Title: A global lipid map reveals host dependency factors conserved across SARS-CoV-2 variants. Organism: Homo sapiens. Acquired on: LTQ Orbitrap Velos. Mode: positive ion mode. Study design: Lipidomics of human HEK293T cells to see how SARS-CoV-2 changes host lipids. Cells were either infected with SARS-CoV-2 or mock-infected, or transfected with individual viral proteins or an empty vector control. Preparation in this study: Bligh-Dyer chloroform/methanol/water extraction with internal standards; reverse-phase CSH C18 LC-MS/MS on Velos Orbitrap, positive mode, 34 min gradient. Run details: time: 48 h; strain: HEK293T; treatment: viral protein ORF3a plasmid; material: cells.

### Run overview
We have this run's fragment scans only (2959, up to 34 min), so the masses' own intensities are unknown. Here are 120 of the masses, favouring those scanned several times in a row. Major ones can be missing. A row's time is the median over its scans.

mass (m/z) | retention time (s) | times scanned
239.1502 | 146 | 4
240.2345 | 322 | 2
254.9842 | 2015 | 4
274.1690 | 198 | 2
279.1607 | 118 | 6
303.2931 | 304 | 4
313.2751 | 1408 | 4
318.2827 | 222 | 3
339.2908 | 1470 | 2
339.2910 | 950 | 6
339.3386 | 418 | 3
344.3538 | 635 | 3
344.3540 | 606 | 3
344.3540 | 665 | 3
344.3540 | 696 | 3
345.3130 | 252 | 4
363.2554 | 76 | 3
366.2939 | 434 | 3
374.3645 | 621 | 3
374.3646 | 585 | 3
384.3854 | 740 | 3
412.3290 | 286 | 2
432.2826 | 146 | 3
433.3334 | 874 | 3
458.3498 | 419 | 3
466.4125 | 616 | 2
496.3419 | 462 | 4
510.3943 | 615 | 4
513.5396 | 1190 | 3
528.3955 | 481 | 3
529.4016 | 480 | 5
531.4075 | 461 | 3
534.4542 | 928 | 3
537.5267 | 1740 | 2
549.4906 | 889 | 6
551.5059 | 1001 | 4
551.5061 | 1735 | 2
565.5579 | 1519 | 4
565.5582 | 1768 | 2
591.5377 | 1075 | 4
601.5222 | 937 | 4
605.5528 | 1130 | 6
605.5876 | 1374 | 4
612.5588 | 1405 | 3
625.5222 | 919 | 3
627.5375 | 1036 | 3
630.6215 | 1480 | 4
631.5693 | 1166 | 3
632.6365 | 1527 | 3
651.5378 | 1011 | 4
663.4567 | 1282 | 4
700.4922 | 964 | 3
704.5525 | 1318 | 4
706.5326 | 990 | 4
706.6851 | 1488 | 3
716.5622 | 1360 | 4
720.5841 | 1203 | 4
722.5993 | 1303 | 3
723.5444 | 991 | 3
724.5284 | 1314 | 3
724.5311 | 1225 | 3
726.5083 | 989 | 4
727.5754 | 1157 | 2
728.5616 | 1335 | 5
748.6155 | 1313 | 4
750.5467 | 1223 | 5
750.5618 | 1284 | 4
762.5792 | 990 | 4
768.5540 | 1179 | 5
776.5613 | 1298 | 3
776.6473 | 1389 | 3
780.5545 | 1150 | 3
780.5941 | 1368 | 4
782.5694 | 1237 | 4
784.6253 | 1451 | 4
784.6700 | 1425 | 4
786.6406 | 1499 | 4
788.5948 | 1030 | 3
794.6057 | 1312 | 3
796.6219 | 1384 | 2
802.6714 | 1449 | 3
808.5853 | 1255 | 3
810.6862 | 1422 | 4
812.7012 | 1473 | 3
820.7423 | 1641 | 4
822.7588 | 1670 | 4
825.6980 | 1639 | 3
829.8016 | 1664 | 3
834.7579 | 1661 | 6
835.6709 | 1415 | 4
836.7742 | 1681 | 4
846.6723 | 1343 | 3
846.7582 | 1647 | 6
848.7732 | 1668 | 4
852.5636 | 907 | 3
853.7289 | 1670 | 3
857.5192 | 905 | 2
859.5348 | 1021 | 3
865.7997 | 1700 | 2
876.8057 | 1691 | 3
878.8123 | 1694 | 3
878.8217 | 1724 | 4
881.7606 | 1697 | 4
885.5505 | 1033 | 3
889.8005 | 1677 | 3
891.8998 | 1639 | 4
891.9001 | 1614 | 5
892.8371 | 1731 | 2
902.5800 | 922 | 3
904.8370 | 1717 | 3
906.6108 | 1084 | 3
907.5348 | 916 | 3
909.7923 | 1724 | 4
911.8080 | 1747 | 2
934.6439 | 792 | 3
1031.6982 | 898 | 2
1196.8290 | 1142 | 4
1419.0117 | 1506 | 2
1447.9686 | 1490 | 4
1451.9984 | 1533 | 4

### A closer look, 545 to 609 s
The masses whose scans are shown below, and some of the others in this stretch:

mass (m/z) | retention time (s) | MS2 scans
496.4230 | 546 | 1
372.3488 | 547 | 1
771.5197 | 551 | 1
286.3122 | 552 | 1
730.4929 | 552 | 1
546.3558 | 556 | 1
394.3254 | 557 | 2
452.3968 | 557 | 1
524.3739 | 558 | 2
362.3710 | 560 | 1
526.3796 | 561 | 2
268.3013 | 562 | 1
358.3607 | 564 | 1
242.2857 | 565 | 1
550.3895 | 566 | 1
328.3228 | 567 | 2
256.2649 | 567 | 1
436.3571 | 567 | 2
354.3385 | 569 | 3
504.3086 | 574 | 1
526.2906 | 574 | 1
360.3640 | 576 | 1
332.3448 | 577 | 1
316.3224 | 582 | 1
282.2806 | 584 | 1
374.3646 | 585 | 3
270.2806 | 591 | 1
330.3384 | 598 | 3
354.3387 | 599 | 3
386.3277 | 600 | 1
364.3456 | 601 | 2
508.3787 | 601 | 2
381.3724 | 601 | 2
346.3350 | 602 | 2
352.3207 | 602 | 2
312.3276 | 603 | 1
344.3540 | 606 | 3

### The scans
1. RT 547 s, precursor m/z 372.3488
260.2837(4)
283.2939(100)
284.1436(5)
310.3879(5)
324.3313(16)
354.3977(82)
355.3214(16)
Best ion formula, uncertain: C22H46NO3+. Much of the strong signal is not assigned to this ion.

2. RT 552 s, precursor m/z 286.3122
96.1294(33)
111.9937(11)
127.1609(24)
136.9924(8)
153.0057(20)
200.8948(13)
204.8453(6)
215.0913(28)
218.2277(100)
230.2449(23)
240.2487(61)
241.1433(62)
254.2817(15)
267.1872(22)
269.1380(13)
Best ion formula, uncertain: C18H40NO+. A better scan would help confirm this. Much of the strong signal is not assigned to this ion.

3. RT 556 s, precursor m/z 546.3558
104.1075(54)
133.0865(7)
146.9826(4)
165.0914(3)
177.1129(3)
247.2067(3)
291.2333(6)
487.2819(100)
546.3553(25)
Likely the lipid LPC 18:0 (C26H54NO7P, [M+Na]+).
Fragment ions: 104.1075 C5H14NO+; 146.9826 C2H5NaO4P+; 291.2333 C19H31O2+; 487.2819 C23H45NaO7P+ loss of C3H9N; 546.3553 precursor

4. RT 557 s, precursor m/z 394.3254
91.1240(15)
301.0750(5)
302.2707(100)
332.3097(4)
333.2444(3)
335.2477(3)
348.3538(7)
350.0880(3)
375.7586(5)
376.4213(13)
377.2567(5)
Composition C25H45ClN+; not identified further. A better scan would help confirm this.

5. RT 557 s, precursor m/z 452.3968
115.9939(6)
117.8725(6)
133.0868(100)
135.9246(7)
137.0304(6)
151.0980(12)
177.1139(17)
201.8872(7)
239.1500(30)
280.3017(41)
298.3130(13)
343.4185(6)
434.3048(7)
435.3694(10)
[M+NH4]+ of C24H50O6; probably CCCCCCCCCCCCCCOCCOCCOCCOCCOCCO or a near isomer. Likely class: Organooxygen compounds.
Fragment ions: 151.0980 C6H15O4+; 239.1500 C10H23O6+; 435.3694 C24H51O6+ loss of NH3

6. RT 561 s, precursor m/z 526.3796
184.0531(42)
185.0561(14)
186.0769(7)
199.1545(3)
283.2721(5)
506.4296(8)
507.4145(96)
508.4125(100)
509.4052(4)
Composition C26H55NO7P+; not identified further. What was isolated is the M+2 isotope of that ion.

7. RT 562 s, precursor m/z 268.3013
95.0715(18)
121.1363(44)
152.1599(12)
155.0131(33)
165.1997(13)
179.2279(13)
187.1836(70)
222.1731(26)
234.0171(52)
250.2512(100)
Best ion formula, uncertain: C18H38N+. Much of the strong signal is not assigned to this ion.

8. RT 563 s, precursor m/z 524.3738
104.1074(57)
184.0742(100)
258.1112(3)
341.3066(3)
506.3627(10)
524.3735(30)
Comes out with scan 3, and the two masses fit one molecule, C26H54NO7P, as [M+Na]+ there and [M+H]+ here. LPC 18:0, C26H54NO7P, [M+H]+; lysophosphatidylcholine by its class-specific fragments. Branching and the place of the chain on the backbone are not determined.
Fragment ions: 104.1074 C5H14NO+; 184.0742 C5H15NO4P+; 506.3627 C26H53NO6P+ loss of H2O; 524.3735 precursor

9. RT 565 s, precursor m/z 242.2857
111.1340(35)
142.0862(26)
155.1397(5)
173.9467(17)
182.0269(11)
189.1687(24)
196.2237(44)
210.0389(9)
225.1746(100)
Best ion formula, uncertain: C16H36N+. Much of the strong signal is not assigned to this ion.

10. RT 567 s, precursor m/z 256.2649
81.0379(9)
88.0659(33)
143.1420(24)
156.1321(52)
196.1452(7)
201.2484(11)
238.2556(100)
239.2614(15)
Best ion formula, uncertain: C16H34NO+. A better scan would help confirm this.

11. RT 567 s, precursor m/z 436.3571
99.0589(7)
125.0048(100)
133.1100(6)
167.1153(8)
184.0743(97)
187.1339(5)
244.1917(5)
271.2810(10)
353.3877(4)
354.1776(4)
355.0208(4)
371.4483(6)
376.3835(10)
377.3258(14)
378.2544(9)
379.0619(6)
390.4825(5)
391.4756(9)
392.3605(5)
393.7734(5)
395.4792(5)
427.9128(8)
Best ion formula, uncertain: C23H51NO4P+.

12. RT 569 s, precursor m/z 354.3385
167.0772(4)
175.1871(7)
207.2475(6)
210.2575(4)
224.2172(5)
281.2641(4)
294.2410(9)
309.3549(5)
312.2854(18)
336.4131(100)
Best ion formula, uncertain: C22H44NO2+. Much of the strong signal is not assigned to this ion.

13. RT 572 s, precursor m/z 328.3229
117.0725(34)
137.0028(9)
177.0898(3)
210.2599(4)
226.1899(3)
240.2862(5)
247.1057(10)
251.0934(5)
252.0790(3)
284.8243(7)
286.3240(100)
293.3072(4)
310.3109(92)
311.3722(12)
Best ion formula, uncertain: C20H42NO2+.

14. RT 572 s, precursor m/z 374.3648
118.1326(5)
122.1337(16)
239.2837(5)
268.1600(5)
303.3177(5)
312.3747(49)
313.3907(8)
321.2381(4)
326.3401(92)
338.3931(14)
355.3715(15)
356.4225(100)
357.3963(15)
Best ion formula, uncertain: C22H48NO3+. A better scan would help confirm this. Much of the strong signal is not assigned to this ion.

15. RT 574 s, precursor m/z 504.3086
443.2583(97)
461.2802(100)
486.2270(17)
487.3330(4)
Best ion formula, uncertain: C23H48NNaO7P+. A better scan would help confirm this. Much of the strong signal is not assigned to this ion.

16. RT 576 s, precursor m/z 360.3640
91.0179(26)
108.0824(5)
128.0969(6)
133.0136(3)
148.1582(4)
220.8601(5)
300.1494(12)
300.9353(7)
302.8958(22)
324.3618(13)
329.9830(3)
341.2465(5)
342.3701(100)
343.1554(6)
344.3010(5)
Best ion formula, uncertain: C25H46N+. A better scan would help confirm this. Much of the strong signal is not assigned to this ion.

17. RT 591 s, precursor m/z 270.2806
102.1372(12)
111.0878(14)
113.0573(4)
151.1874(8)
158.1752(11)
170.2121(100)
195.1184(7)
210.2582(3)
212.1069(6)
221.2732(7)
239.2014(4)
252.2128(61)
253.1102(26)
Best ion formula, uncertain: C17H36NO+. A better scan would help confirm this. Much of the strong signal is not assigned to this ion.

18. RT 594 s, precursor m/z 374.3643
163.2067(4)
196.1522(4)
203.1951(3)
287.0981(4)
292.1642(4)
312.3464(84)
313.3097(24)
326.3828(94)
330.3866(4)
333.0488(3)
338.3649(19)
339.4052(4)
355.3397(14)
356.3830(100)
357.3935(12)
Best ion formula, uncertain: C22H48NO3+. A better scan would help confirm this. Much of the strong signal is not assigned to this ion.

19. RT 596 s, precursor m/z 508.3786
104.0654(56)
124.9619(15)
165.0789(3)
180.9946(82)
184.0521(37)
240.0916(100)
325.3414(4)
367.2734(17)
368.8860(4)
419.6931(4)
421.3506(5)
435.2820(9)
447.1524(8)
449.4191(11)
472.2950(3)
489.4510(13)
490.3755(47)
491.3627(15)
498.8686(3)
Best ion formula, uncertain: C26H55NO6P+.

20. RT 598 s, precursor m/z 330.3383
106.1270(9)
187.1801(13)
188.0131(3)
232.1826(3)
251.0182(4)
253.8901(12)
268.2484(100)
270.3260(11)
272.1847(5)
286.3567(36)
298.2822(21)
Best ion formula, uncertain: C20H44NO2+. Much of the strong signal is not assigned to this ion.

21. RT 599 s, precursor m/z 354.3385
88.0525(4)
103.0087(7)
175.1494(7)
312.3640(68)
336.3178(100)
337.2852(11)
Best ion formula, uncertain: C22H44NO2+. Much of the strong signal is not assigned to this ion.

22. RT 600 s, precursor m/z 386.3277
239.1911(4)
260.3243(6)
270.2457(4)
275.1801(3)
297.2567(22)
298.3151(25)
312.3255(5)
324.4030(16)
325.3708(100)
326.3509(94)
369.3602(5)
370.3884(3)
Composition C22H44NO4+; not identified further. A better scan would help confirm this. Much of the strong signal is not assigned to this ion.

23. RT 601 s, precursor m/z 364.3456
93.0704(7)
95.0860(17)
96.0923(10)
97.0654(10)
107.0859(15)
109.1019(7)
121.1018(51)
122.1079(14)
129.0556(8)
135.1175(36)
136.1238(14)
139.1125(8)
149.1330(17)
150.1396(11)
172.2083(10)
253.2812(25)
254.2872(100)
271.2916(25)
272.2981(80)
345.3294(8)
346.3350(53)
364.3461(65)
Mass differences fit H2O to 346.3350. Small ions: 149.1330 C11H17+, 139.1125 C9H15O+, 135.1175 C10H15+, 129.0556 C6H9O3+, 121.1018 C9H13+, 109.1019 C8H13+, 107.0859 C8H11+, 97.0654 C6H9O+, 95.0860 C7H11+, 93.0704 C7H9+.

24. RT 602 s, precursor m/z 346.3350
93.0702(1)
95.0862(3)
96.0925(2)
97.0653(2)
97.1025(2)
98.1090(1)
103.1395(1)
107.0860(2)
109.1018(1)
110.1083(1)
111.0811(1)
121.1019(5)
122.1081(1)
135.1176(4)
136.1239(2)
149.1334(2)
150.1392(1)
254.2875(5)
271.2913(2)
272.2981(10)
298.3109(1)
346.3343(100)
Small ions: 135.1176 C10H15+, 121.1019 C9H13+, 111.0811 C7H11O+, 109.1018 C8H13+, 107.0860 C8H11+, 97.0653 C6H9O+, 95.0862 C7H11+, 93.0702 C7H9+.

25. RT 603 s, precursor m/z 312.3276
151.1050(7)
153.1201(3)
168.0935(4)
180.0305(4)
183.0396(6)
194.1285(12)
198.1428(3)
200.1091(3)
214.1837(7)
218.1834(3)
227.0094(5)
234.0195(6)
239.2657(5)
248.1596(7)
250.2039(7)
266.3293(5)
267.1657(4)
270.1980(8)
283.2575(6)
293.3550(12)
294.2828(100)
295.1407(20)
Best ion formula, uncertain: C20H42NO+. A better scan would help confirm this. Much of the strong signal is not assigned to this ion.

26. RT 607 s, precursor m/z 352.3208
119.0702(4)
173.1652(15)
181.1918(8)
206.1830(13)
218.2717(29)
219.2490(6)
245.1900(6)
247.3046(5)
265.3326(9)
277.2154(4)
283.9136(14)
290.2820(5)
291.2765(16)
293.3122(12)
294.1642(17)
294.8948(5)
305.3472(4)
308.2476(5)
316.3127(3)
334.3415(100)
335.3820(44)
Composition C20H43NNaO2+; not identified further. This ion alone may not settle the call. Much of the strong signal is not assigned to this ion.

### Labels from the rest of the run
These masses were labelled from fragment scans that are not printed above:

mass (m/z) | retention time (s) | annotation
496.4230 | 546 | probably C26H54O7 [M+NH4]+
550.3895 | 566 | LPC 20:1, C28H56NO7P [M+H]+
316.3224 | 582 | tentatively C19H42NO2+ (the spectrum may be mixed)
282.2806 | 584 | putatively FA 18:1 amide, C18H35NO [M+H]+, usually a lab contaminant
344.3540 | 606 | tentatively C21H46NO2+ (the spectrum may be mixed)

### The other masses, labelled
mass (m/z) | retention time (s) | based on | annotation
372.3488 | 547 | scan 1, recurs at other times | tentatively C22H46NO3+ (the spectrum may be mixed) (perhaps background, or a peak's tail)
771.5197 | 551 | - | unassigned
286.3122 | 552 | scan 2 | tentatively C18H40NO+ (the spectrum may be mixed)
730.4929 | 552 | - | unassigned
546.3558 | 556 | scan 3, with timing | probably [M+Na]+ of the molecule that gives 524.3739 (LPC 18:0)
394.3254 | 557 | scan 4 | probably C25H45ClN+
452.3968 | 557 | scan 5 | likely CCCCCCCCCCCCCCOCCOCCOCCOCCOCCO or an isomer, C24H50O6 [M+NH4]+, usually a lab contaminant
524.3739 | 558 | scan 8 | LPC 18:0, C26H54NO7P [M+H]+
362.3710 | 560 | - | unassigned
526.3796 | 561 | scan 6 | perhaps an isotope peak of C26H55NO7P+
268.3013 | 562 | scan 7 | tentatively C18H38N+ (the spectrum may be mixed)
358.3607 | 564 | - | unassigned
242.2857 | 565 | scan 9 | tentatively C16H36N+ (the spectrum may be mixed)
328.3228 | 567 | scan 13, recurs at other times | tentatively C20H42NO2+ (perhaps background, or a peak's tail)
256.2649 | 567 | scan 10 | tentatively C16H34NO+
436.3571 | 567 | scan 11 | tentatively C23H51NO4P+
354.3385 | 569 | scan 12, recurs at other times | tentatively C22H44NO2+ (the spectrum may be mixed) (perhaps background, or a peak's tail)
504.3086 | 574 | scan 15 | tentatively C23H48NNaO7P+ (the spectrum may be mixed)
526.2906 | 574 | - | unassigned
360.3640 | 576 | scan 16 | tentatively C25H46N+ (the spectrum may be mixed)
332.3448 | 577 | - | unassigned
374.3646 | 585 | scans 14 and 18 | tentatively C22H48NO3+ (the spectrum may be mixed)
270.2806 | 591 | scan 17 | tentatively C17H36NO+ (the spectrum may be mixed)
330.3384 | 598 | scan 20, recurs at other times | tentatively C20H44NO2+ (the spectrum may be mixed) (perhaps background, or a peak's tail)
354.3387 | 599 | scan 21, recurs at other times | tentatively C22H44NO2+ (the spectrum may be mixed) (perhaps background, or a peak's tail)
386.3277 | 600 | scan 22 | probably C22H44NO4+ (the spectrum may be mixed)
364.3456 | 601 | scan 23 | unassigned
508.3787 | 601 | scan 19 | tentatively C26H55NO6P+
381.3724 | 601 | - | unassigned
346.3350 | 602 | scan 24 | unassigned
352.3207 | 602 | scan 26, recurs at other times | probably C20H43NNaO2+ (the spectrum may be mixed) (perhaps background, or a peak's tail)
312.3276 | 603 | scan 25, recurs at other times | tentatively C20H42NO+ (the spectrum may be mixed) (perhaps background, or a peak's tail)

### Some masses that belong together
- At 558 s, 2 masses probably come from one molecule, LPC 18:0 (C26H54NO7P): 524.3739 [M+H]+ and 546.3558 [M+Na]+.